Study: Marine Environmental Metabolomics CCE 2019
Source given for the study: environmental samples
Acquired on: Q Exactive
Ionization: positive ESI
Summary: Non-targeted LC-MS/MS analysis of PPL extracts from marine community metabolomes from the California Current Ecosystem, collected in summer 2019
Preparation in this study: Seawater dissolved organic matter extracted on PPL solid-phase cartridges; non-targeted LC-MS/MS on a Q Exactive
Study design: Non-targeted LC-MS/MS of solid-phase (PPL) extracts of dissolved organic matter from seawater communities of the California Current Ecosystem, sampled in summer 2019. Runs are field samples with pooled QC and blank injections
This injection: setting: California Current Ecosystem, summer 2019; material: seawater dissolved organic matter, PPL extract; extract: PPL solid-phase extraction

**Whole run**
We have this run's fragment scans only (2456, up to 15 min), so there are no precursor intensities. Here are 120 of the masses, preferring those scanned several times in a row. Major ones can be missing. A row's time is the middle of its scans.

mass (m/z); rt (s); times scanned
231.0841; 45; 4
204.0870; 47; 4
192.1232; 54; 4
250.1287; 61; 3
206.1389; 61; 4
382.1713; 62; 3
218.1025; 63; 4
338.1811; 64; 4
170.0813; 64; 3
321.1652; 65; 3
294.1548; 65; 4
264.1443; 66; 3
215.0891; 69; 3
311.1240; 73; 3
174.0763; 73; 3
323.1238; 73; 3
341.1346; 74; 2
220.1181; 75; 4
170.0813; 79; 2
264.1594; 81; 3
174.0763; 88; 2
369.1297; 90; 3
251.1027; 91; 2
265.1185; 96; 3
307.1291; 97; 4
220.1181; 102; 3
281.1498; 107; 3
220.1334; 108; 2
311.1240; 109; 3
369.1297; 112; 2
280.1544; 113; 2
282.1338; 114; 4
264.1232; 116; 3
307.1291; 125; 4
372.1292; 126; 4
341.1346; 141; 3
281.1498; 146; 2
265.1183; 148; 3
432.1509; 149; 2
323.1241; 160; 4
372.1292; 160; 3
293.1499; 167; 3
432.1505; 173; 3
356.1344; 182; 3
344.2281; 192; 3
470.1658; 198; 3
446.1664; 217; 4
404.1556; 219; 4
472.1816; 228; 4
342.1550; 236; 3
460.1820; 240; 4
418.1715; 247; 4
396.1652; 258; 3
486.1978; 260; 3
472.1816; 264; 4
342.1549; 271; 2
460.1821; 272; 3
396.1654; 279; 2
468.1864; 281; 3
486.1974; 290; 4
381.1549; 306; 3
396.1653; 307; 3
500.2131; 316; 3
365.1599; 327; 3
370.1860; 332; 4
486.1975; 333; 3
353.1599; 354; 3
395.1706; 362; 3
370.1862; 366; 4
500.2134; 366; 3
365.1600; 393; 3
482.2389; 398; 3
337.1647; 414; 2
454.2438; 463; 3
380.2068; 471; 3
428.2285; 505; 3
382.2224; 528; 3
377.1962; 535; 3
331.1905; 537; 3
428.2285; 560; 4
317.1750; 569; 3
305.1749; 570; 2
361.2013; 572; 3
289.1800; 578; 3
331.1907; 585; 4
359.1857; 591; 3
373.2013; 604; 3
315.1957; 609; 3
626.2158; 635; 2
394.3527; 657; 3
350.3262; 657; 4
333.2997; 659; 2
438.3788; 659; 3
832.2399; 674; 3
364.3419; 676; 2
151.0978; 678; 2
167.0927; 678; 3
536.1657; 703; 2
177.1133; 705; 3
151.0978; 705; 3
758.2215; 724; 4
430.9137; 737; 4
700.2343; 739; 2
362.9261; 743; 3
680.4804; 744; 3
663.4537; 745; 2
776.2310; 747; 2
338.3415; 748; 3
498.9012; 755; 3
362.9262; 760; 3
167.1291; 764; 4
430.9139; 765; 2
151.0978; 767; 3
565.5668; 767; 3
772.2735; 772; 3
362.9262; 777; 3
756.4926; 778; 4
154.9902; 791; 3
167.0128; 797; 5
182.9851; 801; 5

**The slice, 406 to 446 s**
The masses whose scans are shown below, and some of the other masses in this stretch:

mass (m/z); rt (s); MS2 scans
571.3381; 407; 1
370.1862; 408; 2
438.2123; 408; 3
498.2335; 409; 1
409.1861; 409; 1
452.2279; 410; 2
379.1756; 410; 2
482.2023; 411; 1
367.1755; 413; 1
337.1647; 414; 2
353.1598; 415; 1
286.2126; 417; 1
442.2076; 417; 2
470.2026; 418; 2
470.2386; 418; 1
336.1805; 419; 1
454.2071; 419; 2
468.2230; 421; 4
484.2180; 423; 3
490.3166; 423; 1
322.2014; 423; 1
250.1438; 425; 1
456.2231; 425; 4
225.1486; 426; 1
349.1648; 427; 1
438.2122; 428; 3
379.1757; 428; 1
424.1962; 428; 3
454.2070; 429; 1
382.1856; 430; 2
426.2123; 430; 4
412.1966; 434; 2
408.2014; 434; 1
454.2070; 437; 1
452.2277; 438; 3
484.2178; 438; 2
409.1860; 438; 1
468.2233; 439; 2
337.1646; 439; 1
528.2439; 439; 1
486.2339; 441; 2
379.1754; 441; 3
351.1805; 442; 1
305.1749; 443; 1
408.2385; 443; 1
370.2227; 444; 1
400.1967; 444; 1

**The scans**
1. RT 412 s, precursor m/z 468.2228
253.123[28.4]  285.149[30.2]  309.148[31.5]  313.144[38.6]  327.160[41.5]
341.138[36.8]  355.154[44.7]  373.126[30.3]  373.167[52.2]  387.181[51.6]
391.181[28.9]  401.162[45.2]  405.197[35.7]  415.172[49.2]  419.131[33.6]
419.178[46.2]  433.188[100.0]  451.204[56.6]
Ion C23H34NO9+, likely [M+NH4]+ of C23H30O9; structure open. A better scan would help confirm this. Estimated probability 0.93.
Assigned peaks:
  253.123 = C17H17O2+
  285.149 = C18H21O3+ loss of C5H13NO6
  309.148 = C20H21O3+
  327.160 = C20H23O4+
  341.138 = C20H21O5+
  355.154 = C21H23O5+
  373.167 = C21H25O6+
  387.181 = C22H27O6+
  401.162 = C22H25O7+
  433.188 = C23H29O8+ loss of H2O + NH3

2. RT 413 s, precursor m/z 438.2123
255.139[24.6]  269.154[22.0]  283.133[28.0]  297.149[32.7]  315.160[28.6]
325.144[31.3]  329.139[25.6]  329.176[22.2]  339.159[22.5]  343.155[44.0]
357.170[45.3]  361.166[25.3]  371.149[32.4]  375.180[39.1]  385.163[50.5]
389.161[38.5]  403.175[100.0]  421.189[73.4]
Ion C22H32NO8+, likely [M+NH4]+ of C22H28O8; structure open. Estimated probability 0.97. Class: Prenol lipids.
Assigned peaks:
  255.139 = C17H19O2+ loss of C5H13NO6
  269.154 = C18H21O2+ loss of C4H11NO6
  297.149 = C19H21O3+
  315.160 = C19H23O4+ loss of C3H9NO4
  325.144 = C20H21O4+
  329.139 = C19H21O5+
  329.176 = C20H25O4+ loss of C2H7NO4
  339.159 = C21H23O4+
  343.155 = C20H23O5+
  357.170 = C21H25O5+
  361.166 = C20H25O6+ loss of C2H7NO2
  371.149 = C21H23O6+
  375.180 = C21H27O6+ loss of CH5NO2
  389.161 = C21H25O7+

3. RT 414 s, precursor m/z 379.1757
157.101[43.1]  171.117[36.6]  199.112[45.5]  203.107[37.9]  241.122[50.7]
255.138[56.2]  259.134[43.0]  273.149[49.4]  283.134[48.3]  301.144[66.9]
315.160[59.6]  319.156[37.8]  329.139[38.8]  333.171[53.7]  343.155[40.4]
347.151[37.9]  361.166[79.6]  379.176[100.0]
Ion formula C20H27O7+; adduct and structure open. A better scan would help confirm this. Estimated probability 0.98.
Assigned peaks:
  157.101 = C12H13+
  171.117 = C13H15+
  199.112 = C14H15O+ loss of C6H12O6
  203.107 = C13H15O2+ loss of C7H12O5
  241.122 = C16H17O2+ loss of C4H10O5
  255.138 = C17H19O2+ loss of C3H8O5
  259.134 = C16H19O3+ loss of C4H8O4
  273.149 = C17H21O3+ loss of C3H6O4
  283.134 = C18H19O3+
  301.144 = C18H21O4+ loss of C2H6O3
  315.160 = C19H23O4+ loss of CH2O2 + H2O
  319.156 = C18H23O5+ loss of C2H4O2
  329.139 = C19H21O5+
  333.171 = C19H25O5+ loss of CH2O2
  343.155 = C20H23O5+ loss of 2 H2O
  347.151 = C19H23O6+ loss of CH4O
  361.166 = C20H25O6+ loss of H2O
  379.176 = C20H27O7+ (precursor)

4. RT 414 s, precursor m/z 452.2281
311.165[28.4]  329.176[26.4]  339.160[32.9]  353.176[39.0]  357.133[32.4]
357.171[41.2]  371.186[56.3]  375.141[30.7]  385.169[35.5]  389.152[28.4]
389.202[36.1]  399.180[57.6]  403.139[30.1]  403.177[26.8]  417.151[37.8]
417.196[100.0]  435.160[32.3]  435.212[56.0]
Ion C23H34NO8+, likely [M+NH4]+ of C23H30O8; structure open. Estimated probability 0.95.
Assigned peaks:
  311.165 = C20H23O3+
  329.176 = C20H25O4+ loss of C3H9NO4
  339.160 = C21H23O4+
  353.176 = C22H25O4+
  357.171 = C21H25O5+
  371.186 = C22H27O5+
  399.180 = C23H27O6+ loss of 2 H2O + NH3
  403.177 = C22H27O7+

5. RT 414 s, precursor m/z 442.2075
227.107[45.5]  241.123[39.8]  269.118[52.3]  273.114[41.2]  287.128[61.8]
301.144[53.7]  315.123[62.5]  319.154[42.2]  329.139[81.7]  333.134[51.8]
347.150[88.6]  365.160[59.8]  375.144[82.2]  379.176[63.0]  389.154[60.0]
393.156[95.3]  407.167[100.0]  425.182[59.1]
Ion formula C21H32NO9+; adduct and structure open. Estimated probability 1.00.
Assigned peaks:
  227.107 = C15H15O2+
  241.123 = C16H17O2+
  301.144 = C18H21O4+
  315.123 = C18H19O5+
  319.154 = C18H23O5+ loss of C3H9NO4
  329.139 = C19H21O5+
  333.134 = C18H21O6+
  347.150 = C19H23O6+
  365.160 = C19H25O7+ loss of C2H7NO2
  375.144 = C20H23O7+
  379.176 = C20H27O7+ loss of CH5NO2
  393.156 = C20H25O8+
  425.182 = C21H29O9+ loss of NH3

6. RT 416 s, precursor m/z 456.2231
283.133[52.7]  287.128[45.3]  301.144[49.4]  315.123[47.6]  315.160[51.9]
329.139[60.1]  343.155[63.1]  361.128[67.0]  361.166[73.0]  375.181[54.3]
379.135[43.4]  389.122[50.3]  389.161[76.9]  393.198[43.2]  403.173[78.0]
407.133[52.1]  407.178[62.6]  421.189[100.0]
Ion C22H34NO9+, likely [M+NH4]+ of C22H30O9; structure open.

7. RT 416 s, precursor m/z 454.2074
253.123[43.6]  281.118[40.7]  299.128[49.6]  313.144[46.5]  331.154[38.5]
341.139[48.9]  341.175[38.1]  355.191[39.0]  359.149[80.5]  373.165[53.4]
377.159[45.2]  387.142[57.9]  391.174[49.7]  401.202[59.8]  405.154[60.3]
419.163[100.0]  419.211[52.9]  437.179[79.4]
Ion formula C22H32NO9+; adduct and structure open. A better scan would help confirm this. Estimated probability 0.98.
Assigned peaks:
  313.144 = C19H21O4+
  331.154 = C19H23O5+ loss of C3H9NO4
  341.139 = C20H21O5+
  341.175 = C21H25O4+
  359.149 = C20H23O6+
  373.165 = C21H25O6+
  405.154 = C21H25O8+

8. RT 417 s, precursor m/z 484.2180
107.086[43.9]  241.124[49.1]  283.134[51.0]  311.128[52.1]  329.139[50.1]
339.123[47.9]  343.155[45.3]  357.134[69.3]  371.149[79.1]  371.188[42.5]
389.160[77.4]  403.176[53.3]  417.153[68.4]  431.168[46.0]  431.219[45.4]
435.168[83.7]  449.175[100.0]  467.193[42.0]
Ion C23H34NO10+, likely [M+NH4]+ of C23H30O10; structure open. Estimated probability 0.91.
Assigned peaks:
  107.086 = C8H11+
  241.124 = C16H17O2+
  339.123 = C20H19O5+
  343.155 = C20H23O5+
  357.134 = C20H21O6+
  371.149 = C21H23O6+
  371.188 = C22H27O5+
  389.160 = C21H25O7+
  403.176 = C22H27O7+
  435.168 = C22H27O9+
  467.193 = C23H31O10+ loss of NH3

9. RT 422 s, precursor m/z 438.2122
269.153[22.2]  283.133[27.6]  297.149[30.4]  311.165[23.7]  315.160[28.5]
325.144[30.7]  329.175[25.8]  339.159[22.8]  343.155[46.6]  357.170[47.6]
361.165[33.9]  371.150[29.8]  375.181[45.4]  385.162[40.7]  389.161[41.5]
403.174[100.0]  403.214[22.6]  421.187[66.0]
Ion formula C22H32NO8+; adduct and structure open. Estimated probability 1.00. Class: Prenol lipids.
Assigned peaks:
  297.149 = C19H21O3+
  311.165 = C20H23O3+
  315.160 = C19H23O4+ loss of C3H9NO4
  325.144 = C20H21O4+
  329.175 = C20H25O4+ loss of C2H7NO4
  339.159 = C21H23O4+
  343.155 = C20H23O5+
  357.170 = C21H25O5+
  361.165 = C20H25O6+ loss of C2H7NO2
  371.150 = C21H23O6+
  375.181 = C21H27O6+ loss of CH5NO2
  389.161 = C21H25O7+
  421.187 = C22H29O8+ loss of NH3

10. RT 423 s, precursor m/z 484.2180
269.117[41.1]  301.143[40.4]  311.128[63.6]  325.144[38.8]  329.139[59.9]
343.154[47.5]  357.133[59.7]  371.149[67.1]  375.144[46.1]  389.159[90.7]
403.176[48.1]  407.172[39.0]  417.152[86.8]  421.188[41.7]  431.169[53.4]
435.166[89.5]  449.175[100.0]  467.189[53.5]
Ion formula C23H34NO10+; adduct and structure open.

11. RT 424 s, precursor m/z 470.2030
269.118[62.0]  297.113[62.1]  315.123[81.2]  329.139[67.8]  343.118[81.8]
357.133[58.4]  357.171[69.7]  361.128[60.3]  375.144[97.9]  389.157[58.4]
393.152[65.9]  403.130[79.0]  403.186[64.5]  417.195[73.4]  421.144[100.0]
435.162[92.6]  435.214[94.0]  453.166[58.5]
Ion formula C22H32NO10+; adduct and structure open. Estimated probability 1.00.
Assigned peaks:
  329.139 = C19H21O5+
  343.118 = C19H19O6+
  357.133 = C20H21O6+
  357.171 = C21H25O5+
  361.128 = C19H21O7+
  375.144 = C20H23O7+
  403.186 = C18H29NO9+•

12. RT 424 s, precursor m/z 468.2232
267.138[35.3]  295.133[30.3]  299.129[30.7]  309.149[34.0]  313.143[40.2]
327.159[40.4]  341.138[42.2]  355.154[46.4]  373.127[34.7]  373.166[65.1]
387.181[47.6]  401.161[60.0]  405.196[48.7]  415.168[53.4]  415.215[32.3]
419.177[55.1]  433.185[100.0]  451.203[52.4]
Ion C23H34NO9+, likely [M+NH4]+ of C23H30O9; structure open. Estimated probability 0.94.
Assigned peaks:
  309.149 = C20H21O3+
  327.159 = C20H23O4+
  341.138 = C20H21O5+
  355.154 = C21H23O5+
  373.166 = C21H25O6+
  387.181 = C22H27O6+
  401.161 = C22H25O7+

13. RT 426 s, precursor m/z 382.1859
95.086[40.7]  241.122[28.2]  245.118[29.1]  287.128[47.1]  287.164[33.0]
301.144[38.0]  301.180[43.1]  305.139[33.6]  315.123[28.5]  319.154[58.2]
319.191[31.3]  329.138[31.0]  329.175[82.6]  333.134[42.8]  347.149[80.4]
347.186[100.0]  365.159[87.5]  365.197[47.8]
Ion formula C19H28NO7+; adduct and structure open. Estimated probability 0.97.
Assigned peaks:
  95.086 = C7H11+
  245.118 = C15H17O3+ loss of C4H11NO4
  287.128 = C17H19O4+
  287.164 = C18H23O3+ loss of CH5NO4
  301.144 = C18H21O4+
  305.139 = C17H21O5+ loss of C2H7NO2
  315.123 = C18H19O5+
  319.154 = C18H23O5+ loss of CH5NO2
  329.138 = C19H21O5+ loss of 2 H2O + NH3
  333.134 = C18H21O6+
  347.149 = C19H23O6+ loss of H2O + NH3
  365.159 = C19H25O7+ loss of NH3

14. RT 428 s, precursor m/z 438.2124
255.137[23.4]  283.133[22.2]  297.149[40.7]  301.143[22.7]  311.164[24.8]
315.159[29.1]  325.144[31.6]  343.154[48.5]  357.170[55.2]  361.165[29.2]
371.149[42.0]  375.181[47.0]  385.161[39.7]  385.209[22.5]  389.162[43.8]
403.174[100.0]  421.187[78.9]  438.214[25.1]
Ion C22H32NO8+, likely [M+NH4]+ of C22H28O8; structure open. Estimated probability 0.98. Class: Prenol lipids.
Assigned peaks:
  297.149 = C19H21O3+
  301.143 = C18H21O4+ loss of C4H11NO4
  311.164 = C20H23O3+
  315.159 = C19H23O4+ loss of C3H9NO4
  325.144 = C20H21O4+
  343.154 = C20H23O5+
  357.170 = C21H25O5+
  361.165 = C20H25O6+ loss of C2H7NO2
  371.149 = C21H23O6+
  375.181 = C21H27O6+ loss of CH5NO2
  389.162 = C21H25O7+
  421.187 = C22H29O8+ loss of NH3
  438.214 = C22H32NO8+ (precursor)

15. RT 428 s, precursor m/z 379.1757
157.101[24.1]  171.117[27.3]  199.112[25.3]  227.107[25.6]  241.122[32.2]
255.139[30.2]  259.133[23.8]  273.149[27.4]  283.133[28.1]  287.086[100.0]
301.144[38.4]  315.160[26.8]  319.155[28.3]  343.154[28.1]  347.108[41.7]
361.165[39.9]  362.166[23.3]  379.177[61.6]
Ion C20H27O7+, likely [M+H]+ of C20H26O7; structure open. Estimated probability 0.88.
Assigned peaks:
  157.101 = C12H13+
  171.117 = C13H15+
  199.112 = C14H15O+ loss of C6H12O6
  227.107 = C15H15O2+ loss of C5H12O5
  241.122 = C16H17O2+ loss of C4H10O5
  255.139 = C17H19O2+ loss of C3H8O5
  259.133 = C16H19O3+ loss of C4H8O4
  273.149 = C17H21O3+ loss of C3H6O4
  283.133 = C18H19O3+
  301.144 = C18H21O4+ loss of C2H6O3
  315.160 = C19H23O4+ loss of CH2O2 + H2O
  319.155 = C18H23O5+ loss of C2H4O2
  343.154 = C20H23O5+ loss of 2 H2O
  361.165 = C20H25O6+ loss of H2O
  379.177 = C20H27O7+ (precursor)

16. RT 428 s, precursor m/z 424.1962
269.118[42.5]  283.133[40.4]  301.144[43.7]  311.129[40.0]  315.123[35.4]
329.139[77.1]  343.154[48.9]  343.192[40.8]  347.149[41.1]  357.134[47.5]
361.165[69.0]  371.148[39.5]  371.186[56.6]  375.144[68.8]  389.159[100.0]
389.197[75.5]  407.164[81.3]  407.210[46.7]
Ion C21H30NO8+, likely [M+NH4]+ of C21H26O8; structure open. Estimated probability 0.93.
Assigned peaks:
  283.133 = C18H19O3+
  301.144 = C18H21O4+ loss of C3H9NO4
  311.129 = C19H19O4+
  315.123 = C18H19O5+
  329.139 = C19H21O5+
  343.154 = C20H23O5+
  347.149 = C19H23O6+ loss of C2H7NO2
  357.134 = C20H21O6+
  361.165 = C20H25O6+ loss of CH5NO2
  375.144 = C20H23O7+

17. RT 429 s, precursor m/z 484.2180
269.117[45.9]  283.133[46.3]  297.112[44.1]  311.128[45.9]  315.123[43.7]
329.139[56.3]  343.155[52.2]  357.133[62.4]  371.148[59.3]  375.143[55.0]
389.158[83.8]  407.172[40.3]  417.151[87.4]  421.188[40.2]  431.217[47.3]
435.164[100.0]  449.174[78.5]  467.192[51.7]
Ion formula C23H34NO10+; adduct and structure open.

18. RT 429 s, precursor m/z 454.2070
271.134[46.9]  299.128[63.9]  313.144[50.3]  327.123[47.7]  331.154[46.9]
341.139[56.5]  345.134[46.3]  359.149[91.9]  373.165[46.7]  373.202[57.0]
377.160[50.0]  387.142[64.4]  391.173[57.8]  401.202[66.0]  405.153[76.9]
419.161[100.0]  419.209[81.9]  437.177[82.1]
Ion formula C22H32NO9+; adduct and structure open. Estimated probability 1.00.
Assigned peaks:
  271.134 = C17H19O3+ loss of C5H13NO6
  313.144 = C19H21O4+
  327.123 = C19H19O5+
  331.154 = C19H23O5+ loss of C3H9NO4
  341.139 = C20H21O5+
  345.134 = C19H21O6+
  359.149 = C20H23O6+
  373.165 = C21H25O6+
  377.160 = C20H25O7+ loss of C2H7NO2

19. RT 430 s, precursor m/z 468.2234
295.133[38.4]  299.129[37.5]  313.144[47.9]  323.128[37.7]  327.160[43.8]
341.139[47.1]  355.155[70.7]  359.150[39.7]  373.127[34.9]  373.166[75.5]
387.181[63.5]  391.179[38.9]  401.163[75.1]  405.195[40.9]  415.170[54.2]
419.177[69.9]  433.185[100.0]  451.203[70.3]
Ion C23H34NO9+, likely [M+NH4]+ of C23H30O9; structure open. Estimated probability 0.95.
Assigned peaks:
  323.128 = C20H19O4+
  327.160 = C20H23O4+
  341.139 = C20H21O5+
  355.155 = C21H23O5+
  359.150 = C20H23O6+
  373.166 = C21H25O6+
  387.181 = C22H27O6+
  401.163 = C22H25O7+

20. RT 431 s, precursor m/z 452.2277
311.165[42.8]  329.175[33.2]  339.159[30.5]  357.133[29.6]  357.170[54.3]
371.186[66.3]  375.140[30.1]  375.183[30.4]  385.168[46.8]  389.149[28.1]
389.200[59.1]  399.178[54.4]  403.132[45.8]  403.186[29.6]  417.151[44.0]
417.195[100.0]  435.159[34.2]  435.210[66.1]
Ion formula C23H34NO8+; adduct and structure open. A better scan would help confirm this.

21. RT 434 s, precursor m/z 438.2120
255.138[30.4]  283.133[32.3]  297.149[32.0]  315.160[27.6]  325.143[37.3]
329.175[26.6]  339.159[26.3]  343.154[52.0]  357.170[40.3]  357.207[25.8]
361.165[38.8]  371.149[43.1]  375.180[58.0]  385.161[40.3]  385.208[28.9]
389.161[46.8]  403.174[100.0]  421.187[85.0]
Ion C22H32NO8+, likely [M+NH4]+ of C22H28O8; structure open. Estimated probability 0.97. Class: Prenol lipids.
Assigned peaks:
  255.138 = C17H19O2+ loss of C5H13NO6
  297.149 = C19H21O3+
  315.160 = C19H23O4+ loss of C3H9NO4
  325.143 = C20H21O4+
  329.175 = C20H25O4+ loss of C2H7NO4
  339.159 = C21H23O4+
  343.154 = C20H23O5+
  357.170 = C21H25O5+
  361.165 = C20H25O6+ loss of C2H7NO2
  371.149 = C21H23O6+
  375.180 = C21H27O6+ loss of CH5NO2
  389.161 = C21H25O7+
  421.187 = C22H29O8+ loss of NH3

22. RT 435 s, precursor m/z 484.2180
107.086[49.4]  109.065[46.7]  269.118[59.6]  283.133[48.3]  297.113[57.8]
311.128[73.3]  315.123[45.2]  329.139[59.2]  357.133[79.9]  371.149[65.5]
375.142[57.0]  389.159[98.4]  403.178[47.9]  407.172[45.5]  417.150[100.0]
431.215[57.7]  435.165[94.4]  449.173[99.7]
Ion formula C23H34NO10+; adduct and structure open. Estimated probability 0.99.
Assigned peaks:
  107.086 = C8H11+
  109.065 = C7H9O+
  357.133 = C20H21O6+
  371.149 = C21H23O6+
  403.178 = C22H27O7+
  407.172 = C21H27O8+ loss of C2H7NO2
  431.215 = C20H33NO9+•
  435.165 = C22H27O9+

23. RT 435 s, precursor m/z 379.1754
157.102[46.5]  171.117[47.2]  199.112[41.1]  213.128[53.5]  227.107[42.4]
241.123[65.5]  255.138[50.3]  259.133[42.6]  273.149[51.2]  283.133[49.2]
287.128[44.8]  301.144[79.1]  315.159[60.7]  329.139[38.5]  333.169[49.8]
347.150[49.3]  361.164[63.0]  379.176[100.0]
Ion C20H27O7+, likely [M+H]+ of C20H26O7; structure open. A better scan would help confirm this. Estimated probability 0.89.
Assigned peaks:
  157.102 = C12H13+
  171.117 = C13H15+
  199.112 = C14H15O+ loss of C6H12O6
  213.128 = C15H17O+ loss of C5H10O6
  227.107 = C15H15O2+ loss of C5H12O5
  241.123 = C16H17O2+ loss of C4H10O5
  255.138 = C17H19O2+ loss of C3H8O5
  259.133 = C16H19O3+ loss of C4H8O4
  273.149 = C17H21O3+ loss of C3H6O4
  283.133 = C18H19O3+
  287.128 = C17H19O4+ loss of C3H8O3
  301.144 = C18H21O4+ loss of C2H6O3
  315.159 = C19H23O4+ loss of CH2O2 + H2O
  329.139 = C19H21O5+
  347.150 = C19H23O6+ loss of CH4O
  379.176 = C20H27O7+ (precursor)

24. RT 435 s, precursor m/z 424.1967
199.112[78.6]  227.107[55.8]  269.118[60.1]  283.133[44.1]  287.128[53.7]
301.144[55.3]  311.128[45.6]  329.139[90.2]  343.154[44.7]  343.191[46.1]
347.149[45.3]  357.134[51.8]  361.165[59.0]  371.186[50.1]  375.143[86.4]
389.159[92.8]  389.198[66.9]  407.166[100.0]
Ion C21H30NO8+, likely [M+NH4]+ of C21H26O8; structure open. A better scan would help confirm this. Estimated probability 0.90.
Assigned peaks:
  199.112 = C14H15O+
  227.107 = C15H15O2+ loss of C6H15NO6
  283.133 = C18H19O3+
  287.128 = C17H19O4+ loss of C4H11NO4
  301.144 = C18H21O4+ loss of C3H9NO4
  311.128 = C19H19O4+
  329.139 = C19H21O5+
  343.154 = C20H23O5+
  347.149 = C19H23O6+ loss of C2H7NO2
  357.134 = C20H21O6+
  361.165 = C20H25O6+ loss of CH5NO2
  389.159 = C21H25O7+ loss of H2O + NH3

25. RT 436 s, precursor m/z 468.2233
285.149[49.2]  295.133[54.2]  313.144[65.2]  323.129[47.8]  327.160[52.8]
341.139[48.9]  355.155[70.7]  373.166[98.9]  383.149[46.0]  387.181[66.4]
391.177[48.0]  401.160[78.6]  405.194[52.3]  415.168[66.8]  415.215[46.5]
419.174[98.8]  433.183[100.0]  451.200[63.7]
Ion C23H34NO9+, likely [M+NH4]+ of C23H30O9; structure open. Estimated probability 0.97.
Assigned peaks:
  285.149 = C18H21O3+ loss of C5H13NO6
  323.129 = C20H19O4+
  327.160 = C20H23O4+
  341.139 = C20H21O5+
  355.155 = C21H23O5+
  373.166 = C21H25O6+
  383.149 = C22H23O6+
  387.181 = C22H27O6+
  391.177 = C21H27O7+ loss of C2H7NO2
  401.160 = C22H25O7+

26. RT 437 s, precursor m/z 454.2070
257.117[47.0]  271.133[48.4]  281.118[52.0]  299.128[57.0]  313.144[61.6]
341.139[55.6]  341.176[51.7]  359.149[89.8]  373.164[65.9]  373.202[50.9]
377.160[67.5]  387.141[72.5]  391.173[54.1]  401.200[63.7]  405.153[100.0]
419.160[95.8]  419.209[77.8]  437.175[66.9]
Ion formula C22H32NO9+; adduct and structure open. Estimated probability 1.00.
Assigned peaks:
  257.117 = C16H17O3+ loss of C6H15NO6
  271.133 = C17H19O3+ loss of C5H13NO6
  313.144 = C19H21O4+
  341.139 = C20H21O5+
  341.176 = C21H25O4+
  377.160 = C20H25O7+ loss of C2H7NO2

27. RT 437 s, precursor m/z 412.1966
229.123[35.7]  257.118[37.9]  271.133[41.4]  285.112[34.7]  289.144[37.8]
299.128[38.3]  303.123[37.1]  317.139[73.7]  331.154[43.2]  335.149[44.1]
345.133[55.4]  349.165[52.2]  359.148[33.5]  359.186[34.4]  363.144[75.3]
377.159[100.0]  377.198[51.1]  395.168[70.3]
Ion C20H30NO8+, likely [M+NH4]+ of C20H26O8; structure open. Estimated probability 0.99.
Assigned peaks:
  229.123 = C15H17O2+ loss of C5H13NO6
  271.133 = C17H19O3+
  285.112 = C17H17O4+
  289.144 = C17H21O4+ loss of C3H9NO4
  299.128 = C18H19O4+
  303.123 = C17H19O5+
  317.139 = C18H21O5+
  331.154 = C19H23O5+
  335.149 = C18H23O6+ loss of C2H7NO2
  345.133 = C19H21O6+
  349.165 = C19H25O6+ loss of CH5NO2
  363.144 = C19H23O7+

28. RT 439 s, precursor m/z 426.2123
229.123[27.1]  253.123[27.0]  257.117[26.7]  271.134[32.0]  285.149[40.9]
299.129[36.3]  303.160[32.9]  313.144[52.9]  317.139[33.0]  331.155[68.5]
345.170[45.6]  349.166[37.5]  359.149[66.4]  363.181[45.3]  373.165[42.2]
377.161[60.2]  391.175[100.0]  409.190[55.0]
Ion C21H32NO8+, likely [M+NH4]+ of C21H28O8; structure open. Estimated probability 0.98.
Assigned peaks:
  229.123 = C15H17O2+ loss of C6H15NO6
  285.149 = C18H21O3+
  299.129 = C18H19O4+
  303.160 = C18H23O4+ loss of C3H9NO4
  313.144 = C19H21O4+
  317.139 = C18H21O5+
  331.155 = C19H23O5+
  345.170 = C20H25O5+
  349.166 = C19H25O6+ loss of C2H7NO2
  359.149 = C20H23O6+
  363.181 = C20H27O6+ loss of CH5NO2
  373.165 = C21H25O6+ loss of 2 H2O + NH3
  377.161 = C20H25O7+

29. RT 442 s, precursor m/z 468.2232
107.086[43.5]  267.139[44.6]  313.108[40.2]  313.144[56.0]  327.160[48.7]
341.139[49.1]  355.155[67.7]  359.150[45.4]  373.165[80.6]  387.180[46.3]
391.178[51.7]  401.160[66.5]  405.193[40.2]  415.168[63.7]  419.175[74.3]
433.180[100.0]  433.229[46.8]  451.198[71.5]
Ion C23H34NO9+, likely [M+NH4]+ of C23H30O9; structure open. Estimated probability 0.96.
Assigned peaks:
  107.086 = C8H11+
  327.160 = C20H23O4+
  341.139 = C20H21O5+
  355.155 = C21H23O5+
  359.150 = C20H23O6+
  373.165 = C21H25O6+
  387.180 = C22H27O6+
  391.178 = C21H27O7+ loss of C2H7NO2
  401.160 = C22H25O7+
  405.193 = C22H29O7+ loss of CH5NO2
  451.198 = C23H31O9+ loss of NH3

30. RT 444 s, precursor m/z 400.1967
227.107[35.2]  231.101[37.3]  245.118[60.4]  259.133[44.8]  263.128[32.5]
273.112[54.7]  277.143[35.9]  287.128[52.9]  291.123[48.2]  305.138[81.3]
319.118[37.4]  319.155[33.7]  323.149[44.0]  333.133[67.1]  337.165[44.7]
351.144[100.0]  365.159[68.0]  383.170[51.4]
Ion C19H30NO8+, likely [M+NH4]+ of C19H26O8; structure open. Estimated probability 0.96.
Assigned peaks:
  259.133 = C16H19O3+
  263.128 = C15H19O4+ loss of C4H11NO4
  273.112 = C16H17O4+
  277.143 = C16H21O4+ loss of C3H9NO4
  287.128 = C17H19O4+
  291.123 = C16H19O5+
  305.138 = C17H21O5+
  319.118 = C17H19O6+
  319.155 = C18H23O5+
  323.149 = C17H23O6+ loss of C2H7NO2
  333.133 = C18H21O6+
  337.165 = C18H25O6+ loss of CH5NO2
  383.170 = C19H27O8+ loss of NH3

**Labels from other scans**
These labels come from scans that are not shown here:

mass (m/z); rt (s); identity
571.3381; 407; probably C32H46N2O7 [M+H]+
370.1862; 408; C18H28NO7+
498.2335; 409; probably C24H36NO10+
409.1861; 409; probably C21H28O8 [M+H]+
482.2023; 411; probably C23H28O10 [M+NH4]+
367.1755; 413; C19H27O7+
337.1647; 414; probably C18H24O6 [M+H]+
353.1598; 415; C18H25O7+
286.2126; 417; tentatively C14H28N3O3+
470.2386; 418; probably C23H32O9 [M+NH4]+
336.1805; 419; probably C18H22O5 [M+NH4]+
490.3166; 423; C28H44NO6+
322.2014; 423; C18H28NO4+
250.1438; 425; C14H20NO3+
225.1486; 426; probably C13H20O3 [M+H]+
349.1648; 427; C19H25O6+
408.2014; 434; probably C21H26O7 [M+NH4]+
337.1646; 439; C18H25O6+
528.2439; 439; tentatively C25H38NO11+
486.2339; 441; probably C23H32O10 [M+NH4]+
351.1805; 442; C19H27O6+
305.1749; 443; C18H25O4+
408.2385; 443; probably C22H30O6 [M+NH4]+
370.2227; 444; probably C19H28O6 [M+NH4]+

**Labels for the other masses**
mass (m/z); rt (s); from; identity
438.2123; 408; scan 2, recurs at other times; probably C22H28O8 [M+NH4]+ (perhaps background, or a peak's tail)
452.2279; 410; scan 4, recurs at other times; probably C23H30O8 [M+NH4]+ (perhaps background, or a peak's tail)
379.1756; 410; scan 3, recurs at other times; probably C20H27O7+ (perhaps background, or a peak's tail)
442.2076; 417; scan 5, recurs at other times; C21H32NO9+ (perhaps background, or a peak's tail)
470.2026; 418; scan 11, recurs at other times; C22H32NO10+ (perhaps background, or a peak's tail)
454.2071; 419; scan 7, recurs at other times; probably C22H32NO9+ (perhaps background, or a peak's tail)
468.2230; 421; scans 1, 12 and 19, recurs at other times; probably C23H30O9 [M+NH4]+ (perhaps background, or a peak's tail)
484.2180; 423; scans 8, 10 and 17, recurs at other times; probably C23H30O10 [M+NH4]+ (perhaps background, or a peak's tail)
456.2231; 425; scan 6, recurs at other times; probably C22H30O9 [M+NH4]+ (perhaps background, or a peak's tail)
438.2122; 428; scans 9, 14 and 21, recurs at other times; probably C22H28O8 [M+NH4]+ (perhaps background, or a peak's tail)
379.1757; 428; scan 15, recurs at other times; probably C20H26O7 [M+H]+ (perhaps background, or a peak's tail)
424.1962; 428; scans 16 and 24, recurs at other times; probably C21H26O8 [M+NH4]+ (perhaps background, or a peak's tail)
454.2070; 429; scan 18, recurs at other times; C22H32NO9+ (perhaps background, or a peak's tail)
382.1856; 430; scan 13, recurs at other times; C19H28NO7+ (perhaps background, or a peak's tail)
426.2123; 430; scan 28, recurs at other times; probably C21H28O8 [M+NH4]+ (perhaps background, or a peak's tail)
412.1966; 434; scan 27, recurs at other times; probably C20H26O8 [M+NH4]+ (perhaps background, or a peak's tail)
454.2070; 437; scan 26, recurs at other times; C22H32NO9+ (perhaps background, or a peak's tail)
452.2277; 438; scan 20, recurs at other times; probably C23H34NO8+ (perhaps background, or a peak's tail)
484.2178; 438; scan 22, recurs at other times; C23H34NO10+ (perhaps background, or a peak's tail)
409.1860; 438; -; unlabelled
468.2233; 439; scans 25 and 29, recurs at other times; probably C23H30O9 [M+NH4]+ (perhaps background, or a peak's tail)
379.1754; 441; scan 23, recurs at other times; probably C20H26O7 [M+H]+ (perhaps background, or a peak's tail)
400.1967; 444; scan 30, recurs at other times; probably C19H26O8 [M+NH4]+ (perhaps background, or a peak's tail)